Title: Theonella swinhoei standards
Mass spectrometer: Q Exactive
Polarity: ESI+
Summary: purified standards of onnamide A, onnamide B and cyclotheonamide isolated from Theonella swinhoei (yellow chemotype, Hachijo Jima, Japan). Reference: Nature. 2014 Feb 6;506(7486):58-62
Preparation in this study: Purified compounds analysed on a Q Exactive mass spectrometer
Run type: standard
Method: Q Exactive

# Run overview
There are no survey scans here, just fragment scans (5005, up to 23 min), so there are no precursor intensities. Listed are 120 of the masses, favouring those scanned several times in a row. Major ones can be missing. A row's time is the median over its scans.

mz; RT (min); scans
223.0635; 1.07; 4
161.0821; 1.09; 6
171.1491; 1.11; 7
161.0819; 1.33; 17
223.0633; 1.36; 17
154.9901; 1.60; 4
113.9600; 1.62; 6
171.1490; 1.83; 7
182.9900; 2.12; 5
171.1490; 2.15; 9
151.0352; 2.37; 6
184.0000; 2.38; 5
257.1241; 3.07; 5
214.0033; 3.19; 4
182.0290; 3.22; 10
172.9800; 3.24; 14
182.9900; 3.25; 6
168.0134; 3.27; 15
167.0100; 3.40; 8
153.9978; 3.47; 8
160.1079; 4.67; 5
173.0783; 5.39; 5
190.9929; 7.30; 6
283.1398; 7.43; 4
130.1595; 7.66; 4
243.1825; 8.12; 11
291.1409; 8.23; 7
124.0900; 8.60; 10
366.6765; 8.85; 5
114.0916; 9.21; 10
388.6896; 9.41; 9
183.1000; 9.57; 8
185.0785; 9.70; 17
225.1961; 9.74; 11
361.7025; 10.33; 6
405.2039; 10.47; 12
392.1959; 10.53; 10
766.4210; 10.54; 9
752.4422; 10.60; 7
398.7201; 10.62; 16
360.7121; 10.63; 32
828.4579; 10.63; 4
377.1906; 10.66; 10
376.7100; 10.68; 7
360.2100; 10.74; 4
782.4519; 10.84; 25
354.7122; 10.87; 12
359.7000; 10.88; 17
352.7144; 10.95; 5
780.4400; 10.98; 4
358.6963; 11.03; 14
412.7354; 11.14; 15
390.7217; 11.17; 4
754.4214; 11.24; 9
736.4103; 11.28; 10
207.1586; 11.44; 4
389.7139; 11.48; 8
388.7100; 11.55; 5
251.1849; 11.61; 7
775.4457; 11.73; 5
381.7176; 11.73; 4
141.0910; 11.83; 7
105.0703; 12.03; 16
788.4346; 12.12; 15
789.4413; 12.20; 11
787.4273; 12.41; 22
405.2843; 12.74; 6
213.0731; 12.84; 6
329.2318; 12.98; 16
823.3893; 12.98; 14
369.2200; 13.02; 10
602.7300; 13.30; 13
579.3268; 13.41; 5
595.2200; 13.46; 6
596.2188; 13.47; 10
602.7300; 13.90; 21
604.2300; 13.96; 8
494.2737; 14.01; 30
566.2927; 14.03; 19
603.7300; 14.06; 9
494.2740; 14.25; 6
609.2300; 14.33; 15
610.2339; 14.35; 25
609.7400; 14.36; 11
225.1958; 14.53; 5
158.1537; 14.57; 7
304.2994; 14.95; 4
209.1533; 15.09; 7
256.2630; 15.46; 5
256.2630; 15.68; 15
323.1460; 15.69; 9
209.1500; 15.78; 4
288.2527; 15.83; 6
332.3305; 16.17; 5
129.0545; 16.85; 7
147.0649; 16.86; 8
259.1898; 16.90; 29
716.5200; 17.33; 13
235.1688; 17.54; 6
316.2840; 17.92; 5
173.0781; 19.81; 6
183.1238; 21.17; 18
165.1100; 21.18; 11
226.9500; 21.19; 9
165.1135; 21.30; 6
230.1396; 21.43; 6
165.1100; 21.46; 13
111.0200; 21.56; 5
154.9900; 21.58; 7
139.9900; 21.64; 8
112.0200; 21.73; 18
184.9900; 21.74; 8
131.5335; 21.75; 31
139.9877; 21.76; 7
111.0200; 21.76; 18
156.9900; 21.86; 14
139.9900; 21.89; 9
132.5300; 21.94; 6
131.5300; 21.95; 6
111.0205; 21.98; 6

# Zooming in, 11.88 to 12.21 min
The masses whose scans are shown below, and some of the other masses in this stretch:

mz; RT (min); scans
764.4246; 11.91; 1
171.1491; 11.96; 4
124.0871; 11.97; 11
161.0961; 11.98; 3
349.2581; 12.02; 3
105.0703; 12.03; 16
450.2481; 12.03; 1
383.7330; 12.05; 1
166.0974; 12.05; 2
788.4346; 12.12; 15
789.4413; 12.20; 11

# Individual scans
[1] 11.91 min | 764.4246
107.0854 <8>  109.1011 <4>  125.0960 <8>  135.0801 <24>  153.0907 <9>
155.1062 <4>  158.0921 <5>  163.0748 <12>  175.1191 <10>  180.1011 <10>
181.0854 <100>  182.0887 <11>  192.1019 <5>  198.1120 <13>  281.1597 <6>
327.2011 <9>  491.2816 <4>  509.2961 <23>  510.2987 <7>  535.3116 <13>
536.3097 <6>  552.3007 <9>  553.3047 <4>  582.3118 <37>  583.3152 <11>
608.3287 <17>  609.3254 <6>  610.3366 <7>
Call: Fragments with one fitting formula: 158.0921 C6H12N3O2+, 107.0854 C8H11+. No formula scored well. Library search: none.

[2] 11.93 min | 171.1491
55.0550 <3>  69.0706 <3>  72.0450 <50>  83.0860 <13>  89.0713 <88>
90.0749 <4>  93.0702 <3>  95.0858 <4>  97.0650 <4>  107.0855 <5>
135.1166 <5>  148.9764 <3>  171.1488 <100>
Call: Tentatively 3-Cyclohexyl-1,1-dimethylurea, CN(C)C(=O)NC1CCCCC1 (C9H18N2O, [M+H]+).
Structure candidates for C9H18N2O [M+H]+, most likely first:
  3-Cyclohexyl-1,1-dimethylurea, CN(C)C(=O)NC1CCCCC1 (0.65)
  not listed (0.35)
Assigned peaks:
  171.1488 = C9H19N2O+ (precursor)
  107.0855 = C8H11+
  97.0650 = C6H9O+ (loss of C3H10N2)
  95.0858 = C7H11+ (loss of C2H8N2O)
  89.0713 = C3H9N2O+ (loss of C6H10)
  83.0860 = C6H11+ (loss of C3H8N2O)
  72.0450 = C3H6NO+ (loss of C6H13N)

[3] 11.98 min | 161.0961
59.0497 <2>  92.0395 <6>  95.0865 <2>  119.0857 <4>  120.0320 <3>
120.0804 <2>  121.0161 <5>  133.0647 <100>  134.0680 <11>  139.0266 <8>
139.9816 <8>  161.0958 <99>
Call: The ion is C11H13O+.
Assigned peaks:
  161.0958 = C11H13O+ (precursor)
  133.0647 = C9H9O+ (loss of C2H4)

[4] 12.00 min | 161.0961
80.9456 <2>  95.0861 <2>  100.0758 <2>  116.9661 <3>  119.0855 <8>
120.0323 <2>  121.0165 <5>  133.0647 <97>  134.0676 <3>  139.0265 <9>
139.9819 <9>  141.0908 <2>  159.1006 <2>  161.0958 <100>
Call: The ion is C11H13O+.
Assigned peaks:
  161.0958 = C11H13O+ (precursor)
  133.0647 = C9H9O+ (loss of C2H4)
  119.0855 = C9H11+ (loss of C2H2O)

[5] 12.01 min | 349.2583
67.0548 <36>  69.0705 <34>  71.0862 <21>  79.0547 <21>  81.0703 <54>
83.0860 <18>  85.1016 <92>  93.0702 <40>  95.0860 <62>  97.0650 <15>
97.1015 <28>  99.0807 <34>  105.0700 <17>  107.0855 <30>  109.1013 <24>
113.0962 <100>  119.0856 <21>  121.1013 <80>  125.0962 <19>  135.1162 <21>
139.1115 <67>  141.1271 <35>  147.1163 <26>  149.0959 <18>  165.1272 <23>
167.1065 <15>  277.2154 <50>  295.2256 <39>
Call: Likely formula C18H36O6 ([M+H]+, ion C18H37O6+).
Structure candidates for C18H36O6 [M+H]+, most likely first:
  9,10,12,13-Tetrahydroxyoctadecanoic acid, CCCCCC(O)C(O)CC(O)C(O)CCCCCCCC(=O)O (0.34)
  Tetrasclerol E, CCCC(O)C(O)CCC(O)C(O)CCCCCCCCC(=O)O (0.06)
  not listed (0.60)
Assigned peaks:
  167.1065 = C10H15O2+
  165.1272 = C11H17O+
  149.0959 = C10H13O+
  147.1163 = C11H15+
  141.1271 = C9H17O+
  139.1115 = C9H15O+
  135.1162 = C10H15+
  125.0962 = C8H13O+
  121.1013 = C9H13+
  119.0856 = C9H11+
  113.0962 = C7H13O+
  109.1013 = C8H13+
  107.0855 = C8H11+
  105.0700 = C8H9+
  99.0807 = C6H11O+
  97.1015 = C7H13+
  97.0650 = C6H9O+
  95.0860 = C7H11+
  93.0702 = C7H9+
  85.1016 = C6H13+
  83.0860 = C6H11+
  81.0703 = C6H9+
  79.0547 = C6H7+
  71.0862 = C5H11+
  69.0705 = C5H9+
  67.0548 = C5H7+

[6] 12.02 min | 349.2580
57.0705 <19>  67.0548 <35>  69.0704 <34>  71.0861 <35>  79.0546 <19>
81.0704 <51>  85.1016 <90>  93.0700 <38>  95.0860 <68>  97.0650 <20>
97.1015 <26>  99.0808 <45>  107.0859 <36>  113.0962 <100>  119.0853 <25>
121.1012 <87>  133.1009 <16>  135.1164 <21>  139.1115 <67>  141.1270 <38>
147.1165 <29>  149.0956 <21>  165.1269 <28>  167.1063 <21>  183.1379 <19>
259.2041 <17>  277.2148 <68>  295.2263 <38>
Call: Likely formula C18H36O6 ([M+H]+, ion C18H37O6+).
Structure candidates for C18H36O6 [M+H]+, most likely first:
  9,10,12,13-Tetrahydroxyoctadecanoic acid, CCCCCC(O)C(O)CC(O)C(O)CCCCCCCC(=O)O (0.34)
  Tetrasclerol E, CCCC(O)C(O)CCC(O)C(O)CCCCCCCCC(=O)O (0.06)
  not listed (0.60)
Assigned peaks:
  295.2263 = C18H31O3+ (loss of 3 H2O)
  183.1379 = C11H19O2+
  167.1063 = C10H15O2+
  165.1269 = C11H17O+
  149.0956 = C10H13O+
  147.1165 = C11H15+
  141.1270 = C9H17O+
  139.1115 = C9H15O+
  135.1164 = C10H15+
  133.1009 = C10H13+
  121.1012 = C9H13+
  119.0853 = C9H11+
  113.0962 = C7H13O+
  107.0859 = C8H11+
  99.0808 = C6H11O+
  97.1015 = C7H13+
  97.0650 = C6H9O+
  95.0860 = C7H11+
  93.0700 = C7H9+
  85.1016 = C6H13+
  81.0704 = C6H9+
  79.0546 = C6H7+
  71.0861 = C5H11+
  69.0704 = C5H9+
  67.0548 = C5H7+
  57.0705 = C4H9+

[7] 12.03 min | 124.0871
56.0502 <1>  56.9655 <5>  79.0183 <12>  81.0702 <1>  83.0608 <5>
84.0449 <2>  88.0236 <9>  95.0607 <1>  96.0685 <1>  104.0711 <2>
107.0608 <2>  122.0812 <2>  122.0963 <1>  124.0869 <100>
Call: The ion is C6H10N3+. Possibly formed in the source.

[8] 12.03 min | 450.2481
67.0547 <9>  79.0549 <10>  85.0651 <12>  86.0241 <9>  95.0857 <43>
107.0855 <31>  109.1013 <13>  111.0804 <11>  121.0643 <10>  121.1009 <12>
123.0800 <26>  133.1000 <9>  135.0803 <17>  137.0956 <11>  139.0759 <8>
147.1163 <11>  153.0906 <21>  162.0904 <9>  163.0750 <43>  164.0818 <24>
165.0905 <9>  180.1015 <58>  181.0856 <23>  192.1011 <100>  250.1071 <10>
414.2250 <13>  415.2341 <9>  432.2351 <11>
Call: Fragments with one fitting formula: 121.1009 C9H13+, 109.1013 C8H13+, 107.0855 C8H11+, 95.0857 C7H11+, 86.0241 C3H4NO2+, 85.0651 C5H9O+, 79.0549 C6H7+, 67.0547 C5H7+. No formula scored well. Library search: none.

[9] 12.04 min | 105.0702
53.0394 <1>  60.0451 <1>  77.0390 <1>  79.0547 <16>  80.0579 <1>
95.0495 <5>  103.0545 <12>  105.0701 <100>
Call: The ion is C8H9+.

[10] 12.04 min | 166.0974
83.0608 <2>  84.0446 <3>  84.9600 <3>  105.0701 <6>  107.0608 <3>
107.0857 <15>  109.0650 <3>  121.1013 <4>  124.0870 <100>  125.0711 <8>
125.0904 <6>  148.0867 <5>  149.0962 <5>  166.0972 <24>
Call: Likely formula C8H11N3O ([M+H]+, ion C8H12N3O+).
Structure candidates for C8H11N3O [M+H]+, most likely first:
  N-(4,6-dimethylpyrimidin-2-yl)acetamide, CC(=O)Nc1nc(C)cc(C)n1 (0.17)
  N-(2,5-dimethylpyrimidin-4-yl)acetamide, CC(=O)Nc1nc(C)ncc1C (in silico) (0.03)
  not listed (0.80)
Assigned peaks:
  166.0972 = C8H12N3O+ (precursor)
  148.0867 = C8H10N3+ (loss of H2O)
  125.0711 = C6H9N2O+ (loss of C2H3N)
  124.0870 = C6H10N3+ (loss of C2H2O)

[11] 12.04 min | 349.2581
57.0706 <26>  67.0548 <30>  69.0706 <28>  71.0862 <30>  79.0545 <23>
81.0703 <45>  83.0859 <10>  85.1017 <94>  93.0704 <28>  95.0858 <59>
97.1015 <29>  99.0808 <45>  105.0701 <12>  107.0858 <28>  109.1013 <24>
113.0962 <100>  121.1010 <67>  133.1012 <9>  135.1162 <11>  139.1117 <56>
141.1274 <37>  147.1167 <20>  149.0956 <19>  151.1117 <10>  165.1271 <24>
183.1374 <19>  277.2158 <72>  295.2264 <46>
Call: Likely formula C18H36O6 ([M+H]+, ion C18H37O6+).
Structure candidates for C18H36O6 [M+H]+, most likely first:
  9,10,12,13-Tetrahydroxyoctadecanoic acid, CCCCCC(O)C(O)CC(O)C(O)CCCCCCCC(=O)O (0.34)
  Tetrasclerol E, CCCC(O)C(O)CCC(O)C(O)CCCCCCCCC(=O)O (0.06)
  not listed (0.60)
Assigned peaks:
  295.2264 = C18H31O3+ (loss of 3 H2O)
  277.2158 = C18H29O2+
  165.1271 = C11H17O+
  151.1117 = C10H15O+
  149.0956 = C10H13O+
  147.1167 = C11H15+
  141.1274 = C9H17O+
  139.1117 = C9H15O+
  135.1162 = C10H15+
  133.1012 = C10H13+
  121.1010 = C9H13+
  113.0962 = C7H13O+
  109.1013 = C8H13+
  107.0858 = C8H11+
  105.0701 = C8H9+
  99.0808 = C6H11O+
  97.1015 = C7H13+
  95.0858 = C7H11+
  93.0704 = C7H9+
  85.1017 = C6H13+
  83.0859 = C6H11+
  81.0703 = C6H9+
  79.0545 = C6H7+
  71.0862 = C5H11+
  69.0706 = C5H9+
  67.0548 = C5H7+
  57.0706 = C4H9+

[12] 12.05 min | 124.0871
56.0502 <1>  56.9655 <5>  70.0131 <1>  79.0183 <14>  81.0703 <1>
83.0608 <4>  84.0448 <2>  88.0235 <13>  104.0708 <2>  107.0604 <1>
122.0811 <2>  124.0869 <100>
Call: The ion is C6H10N3+. Possibly formed in the source.

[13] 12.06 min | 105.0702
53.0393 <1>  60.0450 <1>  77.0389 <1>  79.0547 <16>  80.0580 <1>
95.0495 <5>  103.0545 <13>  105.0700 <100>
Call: The ion is C8H9+.

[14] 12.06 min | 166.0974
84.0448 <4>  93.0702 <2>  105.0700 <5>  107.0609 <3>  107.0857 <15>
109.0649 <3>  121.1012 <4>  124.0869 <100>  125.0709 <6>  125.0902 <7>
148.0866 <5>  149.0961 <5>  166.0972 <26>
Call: Likely formula C8H11N3O ([M+H]+, ion C8H12N3O+).
Structure candidates for C8H11N3O [M+H]+, most likely first:
  N-(4,6-dimethylpyrimidin-2-yl)acetamide, CC(=O)Nc1nc(C)cc(C)n1 (0.05)
  N-(2,5-dimethylpyrimidin-4-yl)acetamide, CC(=O)Nc1nc(C)ncc1C (in silico) (0.05)
  not listed (0.90)
Assigned peaks:
  166.0972 = C8H12N3O+ (precursor)
  148.0866 = C8H10N3+ (loss of H2O)
  125.0709 = C6H9N2O+ (loss of C2H3N)
  124.0869 = C6H10N3+ (loss of C2H2O)

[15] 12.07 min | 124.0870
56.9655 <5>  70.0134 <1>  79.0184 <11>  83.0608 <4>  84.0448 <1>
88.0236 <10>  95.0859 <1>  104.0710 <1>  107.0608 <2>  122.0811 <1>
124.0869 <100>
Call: The ion is C6H10N3+. Possibly formed in the source.

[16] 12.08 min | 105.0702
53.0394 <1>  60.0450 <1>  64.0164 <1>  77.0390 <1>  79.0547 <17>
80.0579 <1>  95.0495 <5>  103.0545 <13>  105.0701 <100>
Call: The ion is C8H9+.

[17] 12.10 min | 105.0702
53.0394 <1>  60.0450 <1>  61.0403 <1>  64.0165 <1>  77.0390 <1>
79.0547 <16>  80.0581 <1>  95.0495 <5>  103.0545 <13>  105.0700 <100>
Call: The ion is C8H9+.

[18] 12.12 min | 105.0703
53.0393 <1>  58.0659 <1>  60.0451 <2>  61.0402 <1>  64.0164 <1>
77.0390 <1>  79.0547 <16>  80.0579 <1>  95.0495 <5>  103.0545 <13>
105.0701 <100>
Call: Fragments with one fitting formula: 103.0545 C8H7+, 79.0547 C6H7+. No formula scored well. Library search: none.

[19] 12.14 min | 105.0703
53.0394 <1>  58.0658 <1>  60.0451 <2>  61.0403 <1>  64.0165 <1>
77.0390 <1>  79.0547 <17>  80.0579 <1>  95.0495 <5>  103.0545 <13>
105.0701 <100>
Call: Fragments with one fitting formula: 103.0545 C8H7+, 79.0547 C6H7+. No formula scored well. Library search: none.

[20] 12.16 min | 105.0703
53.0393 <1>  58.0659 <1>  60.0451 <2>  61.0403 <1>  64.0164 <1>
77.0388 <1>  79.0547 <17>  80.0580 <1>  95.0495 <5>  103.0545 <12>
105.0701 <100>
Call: Fragments with one fitting formula: 103.0545 C8H7+, 79.0547 C6H7+. No formula scored well. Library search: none.

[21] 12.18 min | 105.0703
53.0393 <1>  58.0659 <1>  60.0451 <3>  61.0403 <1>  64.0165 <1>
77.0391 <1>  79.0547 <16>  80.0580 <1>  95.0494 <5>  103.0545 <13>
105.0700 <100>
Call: Tentative composition C8H9+.

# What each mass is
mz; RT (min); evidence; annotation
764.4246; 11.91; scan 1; unknown
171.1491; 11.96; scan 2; tentatively 3-Cyclohexyl-1,1-dimethylurea, C9H18N2O [M+H]+
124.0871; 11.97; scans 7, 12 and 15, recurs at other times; probably C6H10N3+ (perhaps background, or a peak's tail)
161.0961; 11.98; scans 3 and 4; C11H13O+
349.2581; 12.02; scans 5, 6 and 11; probably C18H36O6 [M+H]+
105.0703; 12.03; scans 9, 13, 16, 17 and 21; probably C8H9+
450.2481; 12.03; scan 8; unknown
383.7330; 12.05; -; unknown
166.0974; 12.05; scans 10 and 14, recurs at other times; probably C8H11N3O [M+H]+ (perhaps background, or a peak's tail)
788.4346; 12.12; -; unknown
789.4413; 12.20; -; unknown